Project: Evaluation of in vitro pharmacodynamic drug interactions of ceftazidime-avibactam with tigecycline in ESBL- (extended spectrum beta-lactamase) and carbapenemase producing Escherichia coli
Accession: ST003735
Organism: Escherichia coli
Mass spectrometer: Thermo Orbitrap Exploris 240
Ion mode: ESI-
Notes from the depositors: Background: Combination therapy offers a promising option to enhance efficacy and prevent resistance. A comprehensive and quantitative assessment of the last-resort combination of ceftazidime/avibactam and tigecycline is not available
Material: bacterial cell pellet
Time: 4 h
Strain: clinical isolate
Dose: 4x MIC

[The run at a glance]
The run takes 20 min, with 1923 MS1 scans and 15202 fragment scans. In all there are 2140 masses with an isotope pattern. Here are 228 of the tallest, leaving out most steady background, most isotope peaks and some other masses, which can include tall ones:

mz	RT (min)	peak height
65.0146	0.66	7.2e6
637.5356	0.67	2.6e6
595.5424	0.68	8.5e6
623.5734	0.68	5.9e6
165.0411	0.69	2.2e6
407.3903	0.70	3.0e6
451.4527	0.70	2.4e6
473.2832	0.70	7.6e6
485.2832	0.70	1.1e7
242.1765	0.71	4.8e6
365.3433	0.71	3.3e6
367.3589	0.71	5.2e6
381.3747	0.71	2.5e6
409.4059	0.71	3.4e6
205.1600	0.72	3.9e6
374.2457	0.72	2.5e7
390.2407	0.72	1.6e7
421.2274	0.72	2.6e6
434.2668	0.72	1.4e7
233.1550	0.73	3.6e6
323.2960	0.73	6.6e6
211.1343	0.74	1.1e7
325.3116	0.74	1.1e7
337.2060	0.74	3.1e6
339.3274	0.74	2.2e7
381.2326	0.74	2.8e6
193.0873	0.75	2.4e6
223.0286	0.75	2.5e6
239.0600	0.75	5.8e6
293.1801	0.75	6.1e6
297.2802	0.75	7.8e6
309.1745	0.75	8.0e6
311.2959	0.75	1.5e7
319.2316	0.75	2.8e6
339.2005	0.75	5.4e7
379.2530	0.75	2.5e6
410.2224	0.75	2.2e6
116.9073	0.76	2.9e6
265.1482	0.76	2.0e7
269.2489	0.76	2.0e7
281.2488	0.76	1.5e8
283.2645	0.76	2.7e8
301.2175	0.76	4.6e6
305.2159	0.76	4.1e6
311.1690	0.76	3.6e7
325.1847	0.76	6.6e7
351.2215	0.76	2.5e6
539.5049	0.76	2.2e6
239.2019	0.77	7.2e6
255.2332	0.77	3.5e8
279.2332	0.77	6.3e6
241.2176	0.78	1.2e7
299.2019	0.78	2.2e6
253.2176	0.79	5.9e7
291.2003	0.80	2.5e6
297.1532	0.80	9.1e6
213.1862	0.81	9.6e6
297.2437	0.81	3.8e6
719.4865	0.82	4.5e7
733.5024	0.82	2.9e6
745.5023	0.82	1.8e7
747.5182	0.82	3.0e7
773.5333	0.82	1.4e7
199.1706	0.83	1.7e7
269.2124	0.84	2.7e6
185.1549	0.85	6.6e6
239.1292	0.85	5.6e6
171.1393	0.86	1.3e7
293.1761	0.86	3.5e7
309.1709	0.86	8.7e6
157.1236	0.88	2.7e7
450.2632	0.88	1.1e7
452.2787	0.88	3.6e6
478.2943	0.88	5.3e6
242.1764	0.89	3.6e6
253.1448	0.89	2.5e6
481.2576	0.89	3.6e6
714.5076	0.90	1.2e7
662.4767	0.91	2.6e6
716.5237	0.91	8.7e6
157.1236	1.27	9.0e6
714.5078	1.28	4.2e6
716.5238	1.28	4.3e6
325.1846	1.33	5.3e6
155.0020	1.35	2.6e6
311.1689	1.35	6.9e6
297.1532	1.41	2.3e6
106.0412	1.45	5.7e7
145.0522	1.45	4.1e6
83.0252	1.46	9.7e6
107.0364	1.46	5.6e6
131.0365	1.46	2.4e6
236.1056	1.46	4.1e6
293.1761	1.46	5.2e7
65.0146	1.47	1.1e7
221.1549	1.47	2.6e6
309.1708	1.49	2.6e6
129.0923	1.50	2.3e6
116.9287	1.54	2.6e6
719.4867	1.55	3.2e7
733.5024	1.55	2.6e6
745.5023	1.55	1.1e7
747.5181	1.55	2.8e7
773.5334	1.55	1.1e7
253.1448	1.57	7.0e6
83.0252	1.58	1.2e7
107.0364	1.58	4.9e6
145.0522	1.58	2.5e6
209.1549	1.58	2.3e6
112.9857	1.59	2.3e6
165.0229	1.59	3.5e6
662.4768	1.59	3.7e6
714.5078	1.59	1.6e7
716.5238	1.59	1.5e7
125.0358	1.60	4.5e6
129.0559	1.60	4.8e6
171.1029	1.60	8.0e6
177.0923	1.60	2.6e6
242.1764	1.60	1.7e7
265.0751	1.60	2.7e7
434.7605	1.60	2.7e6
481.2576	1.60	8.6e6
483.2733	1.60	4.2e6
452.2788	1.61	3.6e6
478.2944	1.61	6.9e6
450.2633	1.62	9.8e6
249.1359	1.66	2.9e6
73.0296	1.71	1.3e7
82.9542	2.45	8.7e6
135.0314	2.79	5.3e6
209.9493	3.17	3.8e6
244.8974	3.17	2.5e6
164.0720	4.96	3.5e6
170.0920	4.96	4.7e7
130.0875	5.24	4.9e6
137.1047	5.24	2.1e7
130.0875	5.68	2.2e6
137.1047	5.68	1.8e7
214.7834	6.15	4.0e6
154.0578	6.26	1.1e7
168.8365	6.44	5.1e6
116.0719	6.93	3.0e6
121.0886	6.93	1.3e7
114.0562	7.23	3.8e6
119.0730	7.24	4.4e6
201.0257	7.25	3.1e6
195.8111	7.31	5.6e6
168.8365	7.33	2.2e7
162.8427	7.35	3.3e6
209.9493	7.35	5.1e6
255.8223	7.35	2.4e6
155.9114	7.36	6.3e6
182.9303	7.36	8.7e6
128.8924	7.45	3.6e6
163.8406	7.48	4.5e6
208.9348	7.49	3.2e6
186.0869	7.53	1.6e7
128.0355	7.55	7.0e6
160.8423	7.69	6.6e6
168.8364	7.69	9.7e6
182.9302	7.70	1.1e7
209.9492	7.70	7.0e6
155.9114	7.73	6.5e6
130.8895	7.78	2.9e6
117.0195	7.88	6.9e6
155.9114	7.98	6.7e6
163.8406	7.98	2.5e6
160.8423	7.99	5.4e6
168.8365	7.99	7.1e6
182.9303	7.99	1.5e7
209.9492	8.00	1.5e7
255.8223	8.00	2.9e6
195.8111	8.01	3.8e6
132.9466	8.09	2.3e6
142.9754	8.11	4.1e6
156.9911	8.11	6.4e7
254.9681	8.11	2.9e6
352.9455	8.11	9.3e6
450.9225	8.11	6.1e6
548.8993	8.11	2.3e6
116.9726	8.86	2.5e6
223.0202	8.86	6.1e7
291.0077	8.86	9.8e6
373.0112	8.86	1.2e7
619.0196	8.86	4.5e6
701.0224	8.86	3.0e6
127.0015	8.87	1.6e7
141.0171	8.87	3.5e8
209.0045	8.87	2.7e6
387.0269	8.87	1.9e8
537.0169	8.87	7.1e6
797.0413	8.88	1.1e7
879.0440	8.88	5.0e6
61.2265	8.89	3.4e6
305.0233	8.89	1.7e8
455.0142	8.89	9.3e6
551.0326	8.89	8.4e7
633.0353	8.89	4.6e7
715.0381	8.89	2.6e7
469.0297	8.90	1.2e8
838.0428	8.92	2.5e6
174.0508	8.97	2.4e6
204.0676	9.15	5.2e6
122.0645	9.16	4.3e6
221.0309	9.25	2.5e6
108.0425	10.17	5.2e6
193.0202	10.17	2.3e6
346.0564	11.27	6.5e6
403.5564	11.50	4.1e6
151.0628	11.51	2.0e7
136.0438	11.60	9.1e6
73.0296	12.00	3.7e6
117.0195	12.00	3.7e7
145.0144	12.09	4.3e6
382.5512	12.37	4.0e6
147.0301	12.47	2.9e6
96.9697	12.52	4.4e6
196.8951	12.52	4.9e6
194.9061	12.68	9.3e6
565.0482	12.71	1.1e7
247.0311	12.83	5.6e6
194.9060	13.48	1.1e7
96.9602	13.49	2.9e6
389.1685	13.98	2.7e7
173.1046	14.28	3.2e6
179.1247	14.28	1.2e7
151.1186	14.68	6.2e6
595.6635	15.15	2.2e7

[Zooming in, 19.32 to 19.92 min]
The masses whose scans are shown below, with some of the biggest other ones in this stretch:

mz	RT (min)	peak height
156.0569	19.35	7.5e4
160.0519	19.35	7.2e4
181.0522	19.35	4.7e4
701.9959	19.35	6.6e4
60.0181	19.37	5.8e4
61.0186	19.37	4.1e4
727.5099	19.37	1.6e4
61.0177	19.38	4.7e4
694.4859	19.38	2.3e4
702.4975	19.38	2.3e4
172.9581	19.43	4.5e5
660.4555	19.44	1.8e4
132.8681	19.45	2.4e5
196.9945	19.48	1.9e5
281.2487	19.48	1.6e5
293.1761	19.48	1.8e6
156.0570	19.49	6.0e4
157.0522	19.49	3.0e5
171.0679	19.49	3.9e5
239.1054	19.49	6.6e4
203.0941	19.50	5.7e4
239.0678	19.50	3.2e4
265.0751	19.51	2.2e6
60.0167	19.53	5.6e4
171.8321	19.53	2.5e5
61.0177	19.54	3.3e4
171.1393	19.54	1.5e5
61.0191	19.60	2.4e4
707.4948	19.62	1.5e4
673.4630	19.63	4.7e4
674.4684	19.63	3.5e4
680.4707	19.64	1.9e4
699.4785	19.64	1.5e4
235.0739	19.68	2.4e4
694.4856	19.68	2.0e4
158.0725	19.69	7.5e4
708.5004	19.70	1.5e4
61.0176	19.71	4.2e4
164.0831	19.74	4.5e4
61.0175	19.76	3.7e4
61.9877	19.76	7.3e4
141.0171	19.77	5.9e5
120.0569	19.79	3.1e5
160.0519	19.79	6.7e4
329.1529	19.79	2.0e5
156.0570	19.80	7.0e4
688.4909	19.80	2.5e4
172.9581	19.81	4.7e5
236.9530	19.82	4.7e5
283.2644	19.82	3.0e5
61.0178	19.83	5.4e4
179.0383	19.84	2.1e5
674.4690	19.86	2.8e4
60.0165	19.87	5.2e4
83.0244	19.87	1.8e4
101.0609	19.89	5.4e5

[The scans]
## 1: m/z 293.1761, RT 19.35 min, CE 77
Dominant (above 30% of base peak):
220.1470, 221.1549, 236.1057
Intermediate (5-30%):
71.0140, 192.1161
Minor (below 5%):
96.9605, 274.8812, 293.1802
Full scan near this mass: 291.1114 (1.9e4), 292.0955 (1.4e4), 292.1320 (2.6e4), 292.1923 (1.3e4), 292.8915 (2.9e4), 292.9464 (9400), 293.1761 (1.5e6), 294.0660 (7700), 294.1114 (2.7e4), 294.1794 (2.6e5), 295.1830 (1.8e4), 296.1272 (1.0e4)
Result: Likely CC(C)(C)C1=CC(O)(CCC(=O)O)C=C(C(C)(C)C)C1=O or a close isomer (C17H26O4, [M-H]-). Confidence 0.81.
Chance of each structure for C17H26O4 [M-H]-: CC(C)(C)C1=CC(O)(CCC(=O)O)C=C(C(C)(C)C)C1=O 0.44; other 0.56
Fragment ions: m/z 236.1057 C13H16O4-•; m/z 221.1549 C14H21O2-; m/z 220.1470 C14H20O2-•; m/z 71.0140 C3H3O2-

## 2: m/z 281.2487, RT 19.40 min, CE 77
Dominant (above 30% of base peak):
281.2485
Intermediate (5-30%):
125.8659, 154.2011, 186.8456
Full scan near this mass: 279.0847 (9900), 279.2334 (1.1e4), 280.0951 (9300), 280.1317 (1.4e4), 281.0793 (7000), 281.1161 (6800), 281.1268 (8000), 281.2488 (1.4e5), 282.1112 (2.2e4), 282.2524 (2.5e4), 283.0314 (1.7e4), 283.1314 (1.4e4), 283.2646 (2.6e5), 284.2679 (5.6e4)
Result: Ion formula C18H33O2-; adduct and structure open.

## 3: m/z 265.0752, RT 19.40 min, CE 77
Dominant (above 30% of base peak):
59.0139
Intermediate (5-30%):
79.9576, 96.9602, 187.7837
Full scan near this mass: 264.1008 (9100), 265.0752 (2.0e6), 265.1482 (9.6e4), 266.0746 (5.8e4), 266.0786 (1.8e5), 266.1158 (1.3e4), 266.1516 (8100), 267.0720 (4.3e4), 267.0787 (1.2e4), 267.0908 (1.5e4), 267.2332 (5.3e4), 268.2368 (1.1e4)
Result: Ion formula C10H17O6S-; adduct and structure open. This scan alone may not settle the call. Confidence 0.93.
Fragment ions: m/z 96.9602 HO4S-; m/z 59.0139 C2H3O2-

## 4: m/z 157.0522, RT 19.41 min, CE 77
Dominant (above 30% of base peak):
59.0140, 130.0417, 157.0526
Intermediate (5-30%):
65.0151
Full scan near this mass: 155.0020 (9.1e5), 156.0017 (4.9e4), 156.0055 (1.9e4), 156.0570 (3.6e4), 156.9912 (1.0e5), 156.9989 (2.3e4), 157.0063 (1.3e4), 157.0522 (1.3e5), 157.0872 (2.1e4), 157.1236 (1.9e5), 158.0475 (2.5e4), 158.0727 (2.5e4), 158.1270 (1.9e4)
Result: C8H5N4-; most likely C8H6N4 as [M-H]-. No structure assigned. The spectrum may be mixed.

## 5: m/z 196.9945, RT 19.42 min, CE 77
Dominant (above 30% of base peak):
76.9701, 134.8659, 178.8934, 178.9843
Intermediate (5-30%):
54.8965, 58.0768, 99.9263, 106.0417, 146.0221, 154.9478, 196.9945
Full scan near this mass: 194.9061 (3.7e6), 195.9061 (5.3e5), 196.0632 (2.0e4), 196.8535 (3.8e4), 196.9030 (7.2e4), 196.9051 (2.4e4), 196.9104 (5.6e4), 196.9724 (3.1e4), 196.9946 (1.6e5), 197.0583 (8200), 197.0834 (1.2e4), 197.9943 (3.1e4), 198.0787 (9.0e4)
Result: Likely inorganic or metal-containing ion. Confidence 0.80. The spectrum may be mixed.

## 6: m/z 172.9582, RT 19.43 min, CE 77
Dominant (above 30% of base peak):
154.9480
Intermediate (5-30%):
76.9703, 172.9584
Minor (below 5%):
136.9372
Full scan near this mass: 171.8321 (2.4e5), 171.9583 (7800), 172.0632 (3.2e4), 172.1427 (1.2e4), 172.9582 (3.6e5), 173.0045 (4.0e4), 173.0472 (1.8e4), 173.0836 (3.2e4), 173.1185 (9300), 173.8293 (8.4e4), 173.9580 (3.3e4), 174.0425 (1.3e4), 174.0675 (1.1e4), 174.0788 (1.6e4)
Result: Ion formula probably C2H5O5S2-. This scan alone may not settle the call. Confidence 0.70.
Fragment ions: m/z 172.9584 precursor; m/z 154.9480 C2H3O4S2-; m/z 136.9372 C2HO3S2-; m/z 76.9703 CHO2S-

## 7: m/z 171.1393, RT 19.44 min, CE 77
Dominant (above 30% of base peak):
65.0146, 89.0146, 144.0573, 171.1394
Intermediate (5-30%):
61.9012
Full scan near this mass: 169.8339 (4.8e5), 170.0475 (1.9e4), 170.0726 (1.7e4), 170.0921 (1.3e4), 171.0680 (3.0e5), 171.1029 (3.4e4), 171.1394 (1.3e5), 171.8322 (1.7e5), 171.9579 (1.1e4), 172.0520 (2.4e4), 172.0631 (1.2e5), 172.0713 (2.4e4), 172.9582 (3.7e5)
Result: Ion formula probably C10H19O2-. The spectrum may be mixed.

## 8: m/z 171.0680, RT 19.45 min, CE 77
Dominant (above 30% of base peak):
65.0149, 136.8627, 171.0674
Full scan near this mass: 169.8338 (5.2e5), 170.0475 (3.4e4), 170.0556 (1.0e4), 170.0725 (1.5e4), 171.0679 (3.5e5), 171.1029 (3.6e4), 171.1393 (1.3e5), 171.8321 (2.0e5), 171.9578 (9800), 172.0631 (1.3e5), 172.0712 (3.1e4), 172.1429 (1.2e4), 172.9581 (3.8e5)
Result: Ion formula probably C9H7N4-. Confidence 0.54.
Fragment ions: m/z 171.0674 precursor; m/z 65.0149 C3HN2-

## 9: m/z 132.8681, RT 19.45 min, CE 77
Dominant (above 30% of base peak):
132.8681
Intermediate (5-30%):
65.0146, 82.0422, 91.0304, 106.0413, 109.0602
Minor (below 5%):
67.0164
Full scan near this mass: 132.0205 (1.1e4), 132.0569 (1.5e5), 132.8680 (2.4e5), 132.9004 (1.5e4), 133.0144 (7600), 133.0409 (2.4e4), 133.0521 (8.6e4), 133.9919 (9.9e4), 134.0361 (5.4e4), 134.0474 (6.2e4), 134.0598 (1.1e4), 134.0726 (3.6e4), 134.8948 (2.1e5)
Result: No annotation.

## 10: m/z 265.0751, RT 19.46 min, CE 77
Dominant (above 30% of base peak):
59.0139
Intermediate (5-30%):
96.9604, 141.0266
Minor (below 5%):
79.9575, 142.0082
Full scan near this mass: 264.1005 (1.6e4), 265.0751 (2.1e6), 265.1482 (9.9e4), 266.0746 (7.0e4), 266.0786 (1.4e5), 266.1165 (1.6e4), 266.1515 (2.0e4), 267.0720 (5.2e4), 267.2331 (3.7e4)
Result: Ion formula probably C10H17O6S-. This scan alone may not settle the call. Confidence 0.85.
Fragment ions: m/z 96.9604 HO4S-; m/z 59.0139 C2H3O2-

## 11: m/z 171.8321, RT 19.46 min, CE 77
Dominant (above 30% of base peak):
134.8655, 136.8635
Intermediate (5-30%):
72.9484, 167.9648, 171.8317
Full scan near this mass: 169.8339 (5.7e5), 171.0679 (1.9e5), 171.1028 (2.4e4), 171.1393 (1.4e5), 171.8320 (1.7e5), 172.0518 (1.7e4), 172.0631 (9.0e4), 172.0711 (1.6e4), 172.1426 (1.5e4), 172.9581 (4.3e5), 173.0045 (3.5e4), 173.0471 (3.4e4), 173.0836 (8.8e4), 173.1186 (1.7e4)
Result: Likely inorganic or metal-containing ion. This scan alone may not settle the call. Confidence 0.78.

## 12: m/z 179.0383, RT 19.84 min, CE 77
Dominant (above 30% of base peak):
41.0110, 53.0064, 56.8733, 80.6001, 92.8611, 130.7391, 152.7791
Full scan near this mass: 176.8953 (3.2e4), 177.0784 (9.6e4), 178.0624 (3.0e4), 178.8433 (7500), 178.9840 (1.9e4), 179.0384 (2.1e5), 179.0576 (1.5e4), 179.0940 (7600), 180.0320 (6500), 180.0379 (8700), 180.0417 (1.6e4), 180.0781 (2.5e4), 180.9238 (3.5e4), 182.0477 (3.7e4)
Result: Ion formula C6H11O4S-; adduct and structure open. This scan alone may not settle the call. Some main peaks are unassigned, so the spectrum may be mixed.

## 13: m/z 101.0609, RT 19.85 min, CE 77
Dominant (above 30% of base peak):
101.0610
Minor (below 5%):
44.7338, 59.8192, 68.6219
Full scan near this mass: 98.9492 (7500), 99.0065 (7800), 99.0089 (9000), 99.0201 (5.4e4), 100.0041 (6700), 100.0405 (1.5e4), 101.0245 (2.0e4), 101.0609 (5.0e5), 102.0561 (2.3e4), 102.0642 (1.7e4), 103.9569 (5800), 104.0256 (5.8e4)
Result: Ion formula C5H9O2-; adduct and structure open. This scan alone may not settle the call.

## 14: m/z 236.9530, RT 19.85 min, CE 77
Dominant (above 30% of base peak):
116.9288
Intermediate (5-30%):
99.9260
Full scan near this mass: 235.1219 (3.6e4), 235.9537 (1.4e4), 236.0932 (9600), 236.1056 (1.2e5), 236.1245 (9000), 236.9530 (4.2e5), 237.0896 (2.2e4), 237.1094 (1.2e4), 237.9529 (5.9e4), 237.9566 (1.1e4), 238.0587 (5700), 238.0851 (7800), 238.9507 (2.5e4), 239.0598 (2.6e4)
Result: Likely inorganic or metal-containing ion. This scan alone may not settle the call. Confidence 0.78.

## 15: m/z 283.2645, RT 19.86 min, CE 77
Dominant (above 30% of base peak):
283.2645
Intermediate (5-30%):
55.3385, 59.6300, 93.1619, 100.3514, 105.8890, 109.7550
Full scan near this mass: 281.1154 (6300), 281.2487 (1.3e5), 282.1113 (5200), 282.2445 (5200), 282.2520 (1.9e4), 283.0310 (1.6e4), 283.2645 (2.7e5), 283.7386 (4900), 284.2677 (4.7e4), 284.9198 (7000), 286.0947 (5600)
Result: Ion formula probably C18H35O2-. This scan alone may not settle the call.

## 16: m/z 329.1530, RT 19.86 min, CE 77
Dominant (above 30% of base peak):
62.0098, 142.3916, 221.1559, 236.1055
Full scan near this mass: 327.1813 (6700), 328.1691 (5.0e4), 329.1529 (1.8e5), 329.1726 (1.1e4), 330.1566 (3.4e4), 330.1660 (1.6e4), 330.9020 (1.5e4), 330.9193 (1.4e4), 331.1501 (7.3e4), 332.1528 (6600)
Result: Ion formula probably C17H26ClO4-.

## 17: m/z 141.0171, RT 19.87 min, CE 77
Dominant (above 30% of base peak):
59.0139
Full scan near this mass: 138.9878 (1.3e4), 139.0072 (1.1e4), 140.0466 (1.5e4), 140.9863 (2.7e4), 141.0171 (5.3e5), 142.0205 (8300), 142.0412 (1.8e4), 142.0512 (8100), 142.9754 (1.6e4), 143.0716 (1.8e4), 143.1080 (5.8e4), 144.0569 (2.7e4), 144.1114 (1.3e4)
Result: Ion formula probably C4H6NaO4-. This ion alone may not settle the call. Confidence 0.82.
Fragment ions: m/z 59.0139 C2H3O2-

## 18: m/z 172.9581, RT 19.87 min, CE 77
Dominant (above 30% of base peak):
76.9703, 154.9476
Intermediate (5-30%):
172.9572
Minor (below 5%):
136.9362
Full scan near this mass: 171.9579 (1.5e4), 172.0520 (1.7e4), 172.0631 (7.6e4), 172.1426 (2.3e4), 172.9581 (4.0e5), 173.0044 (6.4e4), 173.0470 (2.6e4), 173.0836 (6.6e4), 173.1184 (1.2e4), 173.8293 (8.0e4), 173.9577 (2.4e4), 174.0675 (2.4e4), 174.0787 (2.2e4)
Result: Likely inorganic or metal-containing ion. This scan alone may not settle the call. Confidence 0.78.

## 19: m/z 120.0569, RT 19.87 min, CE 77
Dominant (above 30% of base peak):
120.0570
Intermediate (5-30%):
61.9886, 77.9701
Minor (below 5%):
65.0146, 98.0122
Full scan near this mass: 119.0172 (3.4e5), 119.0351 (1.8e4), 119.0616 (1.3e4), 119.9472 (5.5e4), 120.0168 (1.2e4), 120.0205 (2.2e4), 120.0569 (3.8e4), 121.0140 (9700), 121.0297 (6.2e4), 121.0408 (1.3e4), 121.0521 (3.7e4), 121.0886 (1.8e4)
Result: Ion formula C6H6N3-; adduct and structure open. This scan alone may not settle the call. The spectrum may be mixed.

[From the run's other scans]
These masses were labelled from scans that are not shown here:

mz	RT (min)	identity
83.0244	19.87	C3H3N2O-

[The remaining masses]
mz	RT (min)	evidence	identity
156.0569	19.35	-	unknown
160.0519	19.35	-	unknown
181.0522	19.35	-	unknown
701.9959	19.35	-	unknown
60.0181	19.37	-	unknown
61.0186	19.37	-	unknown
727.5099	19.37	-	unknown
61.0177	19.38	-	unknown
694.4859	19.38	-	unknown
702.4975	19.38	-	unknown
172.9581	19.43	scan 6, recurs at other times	tentatively C2H5O5S2- (perhaps background, or a peak's tail)
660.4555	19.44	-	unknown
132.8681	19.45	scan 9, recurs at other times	unknown (perhaps background, or a peak's tail)
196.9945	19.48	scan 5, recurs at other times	probably an inorganic or metal-containing ion (perhaps background, or a peak's tail)
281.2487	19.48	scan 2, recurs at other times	probably C18H33O2- (perhaps background, or a peak's tail)
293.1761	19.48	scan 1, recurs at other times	likely CC(C)(C)C1=CC(O)(CCC(=O)O)C=C(C(C)(C)C)C1=O or an isomer, C17H26O4 [M-H]-, usually a lab contaminant (perhaps background, or a peak's tail)
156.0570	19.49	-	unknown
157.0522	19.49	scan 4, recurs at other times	probably C8H6N4 [M-H]- (the spectrum may be mixed) (perhaps background, or a peak's tail)
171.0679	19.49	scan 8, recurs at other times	tentatively C9H7N4- (perhaps background, or a peak's tail)
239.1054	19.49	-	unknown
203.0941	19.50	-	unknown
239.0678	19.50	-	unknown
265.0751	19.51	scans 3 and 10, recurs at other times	probably C10H17O6S- (perhaps background, or a peak's tail)
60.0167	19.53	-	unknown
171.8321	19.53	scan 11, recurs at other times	probably an inorganic or metal-containing ion (perhaps background, or a peak's tail)
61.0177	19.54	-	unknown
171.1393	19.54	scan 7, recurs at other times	tentatively C10H19O2- (the spectrum may be mixed) (perhaps background, or a peak's tail)
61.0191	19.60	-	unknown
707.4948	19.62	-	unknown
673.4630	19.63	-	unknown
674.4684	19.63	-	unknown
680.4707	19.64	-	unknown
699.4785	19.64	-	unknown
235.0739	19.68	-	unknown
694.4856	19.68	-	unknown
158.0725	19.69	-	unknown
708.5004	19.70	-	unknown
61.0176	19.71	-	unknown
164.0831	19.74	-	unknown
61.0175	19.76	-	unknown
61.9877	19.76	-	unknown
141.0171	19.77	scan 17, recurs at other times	tentatively C4H6NaO4- (perhaps background, or a peak's tail)
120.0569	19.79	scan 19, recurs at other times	probably C6H6N3- (the spectrum may be mixed) (perhaps background, or a peak's tail)
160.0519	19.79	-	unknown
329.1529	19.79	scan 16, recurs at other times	tentatively C17H26ClO4- (perhaps background, or a peak's tail)
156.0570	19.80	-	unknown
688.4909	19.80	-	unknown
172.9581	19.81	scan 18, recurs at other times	probably an inorganic or metal-containing ion (perhaps background, or a peak's tail)
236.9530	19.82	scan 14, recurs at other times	probably an inorganic or metal-containing ion (perhaps background, or a peak's tail)
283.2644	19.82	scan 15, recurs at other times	tentatively C18H35O2- (perhaps background, or a peak's tail)
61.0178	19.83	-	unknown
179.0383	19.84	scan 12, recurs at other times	probably C6H11O4S- (the spectrum may be mixed) (perhaps background, or a peak's tail)
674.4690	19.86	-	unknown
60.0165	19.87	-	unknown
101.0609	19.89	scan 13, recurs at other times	probably C5H9O2- (perhaps background, or a peak's tail)